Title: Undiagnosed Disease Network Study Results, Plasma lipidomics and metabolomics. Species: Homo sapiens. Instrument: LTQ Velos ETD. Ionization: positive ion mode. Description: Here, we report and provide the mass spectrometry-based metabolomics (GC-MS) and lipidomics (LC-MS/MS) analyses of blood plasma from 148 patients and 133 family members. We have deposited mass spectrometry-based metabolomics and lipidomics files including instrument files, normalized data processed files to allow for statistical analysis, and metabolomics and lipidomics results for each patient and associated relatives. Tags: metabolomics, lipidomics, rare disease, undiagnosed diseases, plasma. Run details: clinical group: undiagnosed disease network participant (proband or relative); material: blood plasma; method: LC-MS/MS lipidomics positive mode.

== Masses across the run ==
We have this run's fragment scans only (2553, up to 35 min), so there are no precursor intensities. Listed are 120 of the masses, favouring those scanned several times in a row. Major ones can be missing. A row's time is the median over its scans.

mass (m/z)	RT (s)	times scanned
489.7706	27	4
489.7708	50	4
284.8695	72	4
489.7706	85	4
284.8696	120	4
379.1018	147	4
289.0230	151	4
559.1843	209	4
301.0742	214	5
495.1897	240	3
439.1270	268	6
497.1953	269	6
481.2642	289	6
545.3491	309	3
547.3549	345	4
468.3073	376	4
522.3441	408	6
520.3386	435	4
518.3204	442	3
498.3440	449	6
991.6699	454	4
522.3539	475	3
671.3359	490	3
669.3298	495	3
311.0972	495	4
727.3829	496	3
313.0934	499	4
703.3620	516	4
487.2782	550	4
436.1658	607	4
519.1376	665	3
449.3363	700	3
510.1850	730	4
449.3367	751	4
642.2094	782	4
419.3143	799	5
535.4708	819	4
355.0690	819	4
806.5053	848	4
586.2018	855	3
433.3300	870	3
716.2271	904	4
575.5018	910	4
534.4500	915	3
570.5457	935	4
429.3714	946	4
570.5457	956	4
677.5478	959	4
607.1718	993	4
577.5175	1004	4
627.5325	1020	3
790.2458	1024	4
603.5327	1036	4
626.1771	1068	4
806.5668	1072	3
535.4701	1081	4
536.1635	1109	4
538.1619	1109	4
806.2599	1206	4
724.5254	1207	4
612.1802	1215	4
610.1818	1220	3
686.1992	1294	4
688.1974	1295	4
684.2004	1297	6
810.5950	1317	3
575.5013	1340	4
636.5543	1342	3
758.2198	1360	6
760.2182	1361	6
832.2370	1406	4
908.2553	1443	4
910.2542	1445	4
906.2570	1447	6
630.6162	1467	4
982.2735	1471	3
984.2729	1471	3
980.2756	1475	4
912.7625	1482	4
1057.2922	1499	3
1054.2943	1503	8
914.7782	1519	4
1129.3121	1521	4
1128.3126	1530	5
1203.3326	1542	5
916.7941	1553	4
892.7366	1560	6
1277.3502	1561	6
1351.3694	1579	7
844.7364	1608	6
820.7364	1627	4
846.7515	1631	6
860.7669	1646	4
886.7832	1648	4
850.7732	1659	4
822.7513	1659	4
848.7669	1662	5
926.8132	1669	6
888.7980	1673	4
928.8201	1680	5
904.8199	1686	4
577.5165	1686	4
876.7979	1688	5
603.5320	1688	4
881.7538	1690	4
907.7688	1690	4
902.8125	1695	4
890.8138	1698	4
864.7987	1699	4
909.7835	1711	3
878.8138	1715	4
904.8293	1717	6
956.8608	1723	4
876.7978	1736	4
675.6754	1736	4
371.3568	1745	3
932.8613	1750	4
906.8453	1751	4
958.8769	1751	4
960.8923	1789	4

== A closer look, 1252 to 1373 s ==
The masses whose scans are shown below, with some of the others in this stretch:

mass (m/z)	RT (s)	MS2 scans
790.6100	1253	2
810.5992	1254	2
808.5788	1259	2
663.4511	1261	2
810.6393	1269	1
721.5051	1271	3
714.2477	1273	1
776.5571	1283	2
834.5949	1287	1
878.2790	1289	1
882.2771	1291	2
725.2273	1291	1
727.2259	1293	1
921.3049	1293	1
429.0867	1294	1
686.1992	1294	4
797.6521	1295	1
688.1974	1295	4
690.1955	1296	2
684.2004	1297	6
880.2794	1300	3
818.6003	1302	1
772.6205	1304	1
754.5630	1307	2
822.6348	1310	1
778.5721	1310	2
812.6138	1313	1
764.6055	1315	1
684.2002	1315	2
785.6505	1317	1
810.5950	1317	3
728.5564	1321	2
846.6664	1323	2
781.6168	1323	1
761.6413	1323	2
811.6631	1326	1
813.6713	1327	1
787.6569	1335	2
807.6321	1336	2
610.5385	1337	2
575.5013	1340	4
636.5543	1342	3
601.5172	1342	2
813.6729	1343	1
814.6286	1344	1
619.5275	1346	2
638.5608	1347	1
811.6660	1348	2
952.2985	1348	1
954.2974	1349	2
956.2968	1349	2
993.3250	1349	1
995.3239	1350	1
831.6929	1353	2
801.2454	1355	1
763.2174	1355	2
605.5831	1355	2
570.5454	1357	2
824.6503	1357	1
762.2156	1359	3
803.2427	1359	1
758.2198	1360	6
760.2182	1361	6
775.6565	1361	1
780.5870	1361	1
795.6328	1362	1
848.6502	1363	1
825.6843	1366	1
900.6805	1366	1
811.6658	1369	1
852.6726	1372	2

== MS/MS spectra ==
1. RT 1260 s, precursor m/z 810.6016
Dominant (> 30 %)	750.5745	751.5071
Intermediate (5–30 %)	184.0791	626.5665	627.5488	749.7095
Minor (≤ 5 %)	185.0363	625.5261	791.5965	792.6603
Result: Best ion formula, uncertain: C46H85NO8P+. A better scan would help confirm this.

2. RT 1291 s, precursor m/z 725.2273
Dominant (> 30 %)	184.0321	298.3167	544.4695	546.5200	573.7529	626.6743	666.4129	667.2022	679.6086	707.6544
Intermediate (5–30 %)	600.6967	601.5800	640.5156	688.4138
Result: Best ion formula, uncertain: C33H41O18+. Much of the strong signal is not assigned to this ion.

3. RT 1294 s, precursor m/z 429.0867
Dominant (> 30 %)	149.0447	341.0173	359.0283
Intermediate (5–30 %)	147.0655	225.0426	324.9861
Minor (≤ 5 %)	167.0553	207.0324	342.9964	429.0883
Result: Reads as siloxane background ion.

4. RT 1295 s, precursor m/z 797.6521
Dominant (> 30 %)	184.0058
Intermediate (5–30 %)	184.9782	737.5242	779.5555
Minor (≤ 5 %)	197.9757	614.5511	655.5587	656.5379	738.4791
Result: Best ion formula, uncertain: C46H90N2O6P+. A better scan would help confirm this.

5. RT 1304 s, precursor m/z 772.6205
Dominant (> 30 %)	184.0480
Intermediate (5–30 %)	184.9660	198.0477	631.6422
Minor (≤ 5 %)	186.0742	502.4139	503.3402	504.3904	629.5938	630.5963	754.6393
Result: Best ion formula, uncertain: C44H87NO7P+. A better scan would help confirm this.

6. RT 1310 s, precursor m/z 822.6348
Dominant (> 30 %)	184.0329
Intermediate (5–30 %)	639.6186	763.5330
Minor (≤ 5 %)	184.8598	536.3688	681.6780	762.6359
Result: Best ion formula, uncertain: C48H89NO7P+. A better scan would help confirm this.

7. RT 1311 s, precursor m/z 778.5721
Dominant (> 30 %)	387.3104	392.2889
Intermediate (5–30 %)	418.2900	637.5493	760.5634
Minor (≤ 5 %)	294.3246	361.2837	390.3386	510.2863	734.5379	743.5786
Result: Composition C45H81NO7P+; not identified further. A better scan would help confirm this.

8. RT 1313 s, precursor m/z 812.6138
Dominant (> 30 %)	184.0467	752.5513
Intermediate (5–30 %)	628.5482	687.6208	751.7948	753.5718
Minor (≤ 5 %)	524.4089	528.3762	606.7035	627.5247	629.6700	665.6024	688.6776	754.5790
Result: Composition C46H87NO8P+; not identified further. A better scan would help confirm this.

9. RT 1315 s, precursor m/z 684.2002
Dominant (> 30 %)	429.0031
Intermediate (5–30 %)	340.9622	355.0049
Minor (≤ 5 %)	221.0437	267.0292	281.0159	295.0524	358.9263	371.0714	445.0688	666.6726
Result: Reads as siloxane background ion. A better scan would help confirm this.

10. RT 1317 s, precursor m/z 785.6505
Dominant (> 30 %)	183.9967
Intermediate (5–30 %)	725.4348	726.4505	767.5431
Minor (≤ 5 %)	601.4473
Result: Best ion formula, uncertain: C45H90N2O6P+. Much of the strong signal is not assigned to this ion.

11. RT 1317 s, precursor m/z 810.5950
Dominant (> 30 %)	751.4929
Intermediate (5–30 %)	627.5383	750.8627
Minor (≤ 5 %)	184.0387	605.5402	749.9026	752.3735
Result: Best ion formula, uncertain: C44H86NNaO8P+. A better scan would help confirm this. Much of the strong signal is not assigned to this ion.

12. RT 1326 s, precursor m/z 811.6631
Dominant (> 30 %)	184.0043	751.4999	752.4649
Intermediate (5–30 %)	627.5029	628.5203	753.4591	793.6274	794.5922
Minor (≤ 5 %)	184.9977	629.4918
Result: Best ion formula, uncertain: C47H92N2O6P+. A better scan would help confirm this.

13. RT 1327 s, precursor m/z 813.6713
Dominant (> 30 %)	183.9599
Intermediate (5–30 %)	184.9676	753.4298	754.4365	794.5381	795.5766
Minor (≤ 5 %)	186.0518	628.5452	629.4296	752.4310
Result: Best ion formula, uncertain: C47H92N2O6P+. The selected precursor is its M+2 isotope peak.

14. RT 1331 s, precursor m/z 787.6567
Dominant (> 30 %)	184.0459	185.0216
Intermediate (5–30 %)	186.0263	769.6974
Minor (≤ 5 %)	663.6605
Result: Best ion formula, uncertain: C45H90N2O6P+. The selected precursor is its M+2 isotope peak.

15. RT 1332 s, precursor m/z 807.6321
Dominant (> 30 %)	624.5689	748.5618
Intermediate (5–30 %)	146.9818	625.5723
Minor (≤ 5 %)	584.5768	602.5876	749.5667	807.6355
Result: Tentatively the lipid SM 40:2;O2 (C45H89N2O6P, [M+Na]+).
Peak assignments: 146.9818: C2H5NaO4P+ | 748.5618: C42H80NNaO6P+ | 807.6355: precursor

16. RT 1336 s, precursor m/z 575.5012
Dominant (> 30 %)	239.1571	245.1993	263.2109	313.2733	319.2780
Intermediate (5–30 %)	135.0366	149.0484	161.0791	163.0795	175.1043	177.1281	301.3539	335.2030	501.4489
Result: Best ion formula, uncertain: C37H67O4+. A better scan would help confirm this. Much of the strong signal is not assigned to this ion.

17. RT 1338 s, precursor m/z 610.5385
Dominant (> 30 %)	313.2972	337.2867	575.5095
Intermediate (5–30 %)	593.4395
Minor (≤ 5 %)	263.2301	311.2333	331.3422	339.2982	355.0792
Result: Best ion formula, uncertain: C37H72NO5+.

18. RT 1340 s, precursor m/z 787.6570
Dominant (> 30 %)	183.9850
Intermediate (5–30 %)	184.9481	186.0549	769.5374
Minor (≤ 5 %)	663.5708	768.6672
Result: Best ion formula, uncertain: C45H90N2O6P+. The selected precursor is its M+2 isotope peak.

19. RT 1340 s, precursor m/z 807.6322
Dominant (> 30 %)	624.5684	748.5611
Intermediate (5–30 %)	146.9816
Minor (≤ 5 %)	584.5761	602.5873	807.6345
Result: Tentatively the lipid SM 40:2;O2 (C45H89N2O6P, [M+Na]+).
Peak assignments: 146.9816: C2H5NaO4P+ | 748.5611: C42H80NNaO6P+ | 807.6345: precursor

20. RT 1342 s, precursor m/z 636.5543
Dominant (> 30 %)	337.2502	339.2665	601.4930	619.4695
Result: Best ion formula, uncertain: C39H74NO5+. A better scan would help confirm this. Much of the strong signal is not assigned to this ion.

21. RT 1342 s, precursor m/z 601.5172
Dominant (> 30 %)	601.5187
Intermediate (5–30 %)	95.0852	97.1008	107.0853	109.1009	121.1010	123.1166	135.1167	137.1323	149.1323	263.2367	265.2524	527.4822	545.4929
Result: Best ion formula, uncertain: C39H69O4+.
Peak assignments: 95.0852: C7H11+ | 97.1008: C7H13+ | 107.0853: C8H11+ | 109.1009: C8H13+ | 121.1010: C9H13+ | 123.1166: C9H15+ | 135.1167: C10H15+ | 137.1323: C10H17+ | 149.1323: C11H17+ | 263.2367: C18H31O+ | 265.2524: C18H33O+ | 527.4822: C36H63O2+ | 545.4929: C36H65O3+ | 601.5187: precursor

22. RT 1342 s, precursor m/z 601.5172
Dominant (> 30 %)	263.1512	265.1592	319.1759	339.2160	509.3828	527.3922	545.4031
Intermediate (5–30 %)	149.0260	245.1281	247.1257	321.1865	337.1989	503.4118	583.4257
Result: Best ion formula, uncertain: C39H69O4+. A better scan would help confirm this. Much of the strong signal is not assigned to this ion.

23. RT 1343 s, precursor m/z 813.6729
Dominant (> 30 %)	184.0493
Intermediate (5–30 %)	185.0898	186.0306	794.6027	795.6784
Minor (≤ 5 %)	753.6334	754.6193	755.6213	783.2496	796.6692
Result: Tentatively the lipid SM 42:3;O2 (C47H91N2O6P, [M+H]+). The selected precursor is its M+2 isotope peak.

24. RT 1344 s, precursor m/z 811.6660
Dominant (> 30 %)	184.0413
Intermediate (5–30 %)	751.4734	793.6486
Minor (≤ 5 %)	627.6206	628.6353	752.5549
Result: Best ion formula, uncertain: C47H92N2O6P+. A better scan would help confirm this.

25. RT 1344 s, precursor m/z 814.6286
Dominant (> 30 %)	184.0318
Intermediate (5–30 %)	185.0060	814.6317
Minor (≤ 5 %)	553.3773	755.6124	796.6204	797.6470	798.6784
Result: Likely formula C46H88NO8P ([M+H]+, ion C46H89NO8P+). A better scan would help confirm this.

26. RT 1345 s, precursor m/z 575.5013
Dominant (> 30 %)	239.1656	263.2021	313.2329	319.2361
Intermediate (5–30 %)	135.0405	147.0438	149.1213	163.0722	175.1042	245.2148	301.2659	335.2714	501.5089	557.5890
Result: Best ion formula, uncertain: C37H67O4+. A better scan would help confirm this. Much of the strong signal is not assigned to this ion.

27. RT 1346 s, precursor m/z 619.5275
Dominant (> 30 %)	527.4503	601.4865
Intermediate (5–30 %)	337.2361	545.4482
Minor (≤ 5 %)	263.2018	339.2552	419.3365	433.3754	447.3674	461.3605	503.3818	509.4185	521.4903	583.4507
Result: Composition C39H71O5+; not identified further. A better scan would help confirm this. Much of the strong signal is not assigned to this ion.

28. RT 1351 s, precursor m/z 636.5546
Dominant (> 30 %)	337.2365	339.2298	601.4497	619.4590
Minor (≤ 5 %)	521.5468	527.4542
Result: Best ion formula, uncertain: C39H74NO5+. A better scan would help confirm this. Much of the strong signal is not assigned to this ion.

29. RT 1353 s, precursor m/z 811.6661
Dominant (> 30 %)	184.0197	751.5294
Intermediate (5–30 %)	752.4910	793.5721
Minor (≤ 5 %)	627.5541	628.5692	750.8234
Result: Best ion formula, uncertain: C47H92N2O6P+. A better scan would help confirm this.

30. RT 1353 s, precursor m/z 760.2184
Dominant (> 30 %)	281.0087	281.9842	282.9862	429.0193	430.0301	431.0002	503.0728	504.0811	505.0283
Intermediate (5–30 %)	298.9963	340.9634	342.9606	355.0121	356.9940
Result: Reads as siloxane background ion. A better scan would help confirm this.

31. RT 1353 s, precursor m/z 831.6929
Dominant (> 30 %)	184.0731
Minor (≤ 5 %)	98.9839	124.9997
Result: Likely formula C47H95N2O7P ([M+H]+, ion C47H96N2O7P+).
Peak assignments: 124.9997: C2H6O4P+ | 184.0731: C5H15NO4P+

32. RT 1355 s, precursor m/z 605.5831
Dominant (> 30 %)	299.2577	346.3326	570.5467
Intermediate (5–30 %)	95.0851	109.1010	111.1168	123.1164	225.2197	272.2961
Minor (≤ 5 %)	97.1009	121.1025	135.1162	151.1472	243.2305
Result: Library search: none. No formula scored well. Precursor loses H2O + NH3 to 570.5467. Small ions: 123.1164 C9H15+, 111.1168 C8H15+, 109.1010 C8H13+, 95.0851 C7H11+.

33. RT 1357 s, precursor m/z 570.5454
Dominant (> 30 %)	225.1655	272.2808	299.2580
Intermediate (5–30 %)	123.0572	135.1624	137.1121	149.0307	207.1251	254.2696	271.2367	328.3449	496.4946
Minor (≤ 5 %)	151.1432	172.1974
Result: Best ion formula, uncertain: C35H72NO4+. A better scan would help confirm this.

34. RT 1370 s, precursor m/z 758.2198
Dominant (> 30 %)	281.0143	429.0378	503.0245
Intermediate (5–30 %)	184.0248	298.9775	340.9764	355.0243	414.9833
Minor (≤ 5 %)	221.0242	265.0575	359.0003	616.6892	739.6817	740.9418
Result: Reads as siloxane background ion. A better scan would help confirm this.

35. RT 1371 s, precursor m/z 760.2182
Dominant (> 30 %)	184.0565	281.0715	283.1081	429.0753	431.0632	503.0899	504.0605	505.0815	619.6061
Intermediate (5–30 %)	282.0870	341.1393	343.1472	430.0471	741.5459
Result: Reads as siloxane background ion. A better scan would help confirm this.

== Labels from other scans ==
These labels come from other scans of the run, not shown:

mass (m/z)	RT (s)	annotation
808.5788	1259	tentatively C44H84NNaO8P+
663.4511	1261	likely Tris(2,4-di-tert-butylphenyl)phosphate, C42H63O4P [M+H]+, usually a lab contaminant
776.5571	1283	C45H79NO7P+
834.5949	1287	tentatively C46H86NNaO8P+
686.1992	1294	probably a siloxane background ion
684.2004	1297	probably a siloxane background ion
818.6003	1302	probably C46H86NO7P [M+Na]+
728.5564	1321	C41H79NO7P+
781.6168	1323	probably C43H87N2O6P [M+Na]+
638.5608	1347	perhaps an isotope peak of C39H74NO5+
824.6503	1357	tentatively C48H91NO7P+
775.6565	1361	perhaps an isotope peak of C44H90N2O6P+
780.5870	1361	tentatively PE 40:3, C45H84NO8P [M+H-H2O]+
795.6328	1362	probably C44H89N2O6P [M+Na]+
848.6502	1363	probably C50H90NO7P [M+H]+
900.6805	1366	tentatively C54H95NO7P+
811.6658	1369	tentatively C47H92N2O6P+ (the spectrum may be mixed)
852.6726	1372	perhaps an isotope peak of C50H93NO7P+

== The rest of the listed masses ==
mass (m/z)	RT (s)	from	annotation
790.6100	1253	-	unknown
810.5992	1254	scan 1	tentatively C46H85NO8P+
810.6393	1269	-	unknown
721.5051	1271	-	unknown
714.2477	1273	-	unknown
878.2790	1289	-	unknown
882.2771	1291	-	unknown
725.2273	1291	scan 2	tentatively C33H41O18+ (the spectrum may be mixed)
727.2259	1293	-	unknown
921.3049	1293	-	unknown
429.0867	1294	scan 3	probably a siloxane background ion
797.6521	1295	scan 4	tentatively C46H90N2O6P+
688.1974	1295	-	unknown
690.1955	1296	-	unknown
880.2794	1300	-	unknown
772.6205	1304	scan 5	tentatively C44H87NO7P+
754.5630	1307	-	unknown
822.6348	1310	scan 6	tentatively C48H89NO7P+
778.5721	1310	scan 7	probably C45H81NO7P+
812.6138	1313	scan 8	probably C46H87NO8P+
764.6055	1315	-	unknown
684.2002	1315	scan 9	probably a siloxane background ion
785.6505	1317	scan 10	tentatively C45H90N2O6P+ (the spectrum may be mixed)
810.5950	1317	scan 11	tentatively C44H86NNaO8P+ (the spectrum may be mixed)
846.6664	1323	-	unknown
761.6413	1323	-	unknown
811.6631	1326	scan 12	tentatively C47H92N2O6P+
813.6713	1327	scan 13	perhaps an isotope peak of C47H92N2O6P+
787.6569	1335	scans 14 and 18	perhaps an isotope peak of C45H90N2O6P+
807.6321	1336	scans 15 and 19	tentatively SM 40:2;O2, C45H89N2O6P [M+Na]+
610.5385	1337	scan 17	tentatively C37H72NO5+
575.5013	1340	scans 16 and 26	tentatively C37H67O4+ (the spectrum may be mixed)
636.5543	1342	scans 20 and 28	tentatively C39H74NO5+ (the spectrum may be mixed)
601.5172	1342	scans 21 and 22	tentatively C39H69O4+
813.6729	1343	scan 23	perhaps an isotope peak of C47H92N2O6P+
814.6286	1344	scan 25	probably C46H88NO8P [M+H]+
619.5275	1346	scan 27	probably C39H71O5+ (the spectrum may be mixed)
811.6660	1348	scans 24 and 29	tentatively C47H92N2O6P+
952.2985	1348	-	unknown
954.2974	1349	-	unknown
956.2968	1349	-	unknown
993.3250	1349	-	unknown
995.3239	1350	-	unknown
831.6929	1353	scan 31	probably C47H95N2O7P [M+H]+
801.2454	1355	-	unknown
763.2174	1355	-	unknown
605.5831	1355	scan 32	unknown
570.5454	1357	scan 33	tentatively C35H72NO4+
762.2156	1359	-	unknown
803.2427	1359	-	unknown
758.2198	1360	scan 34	probably a siloxane background ion
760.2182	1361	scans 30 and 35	probably a siloxane background ion
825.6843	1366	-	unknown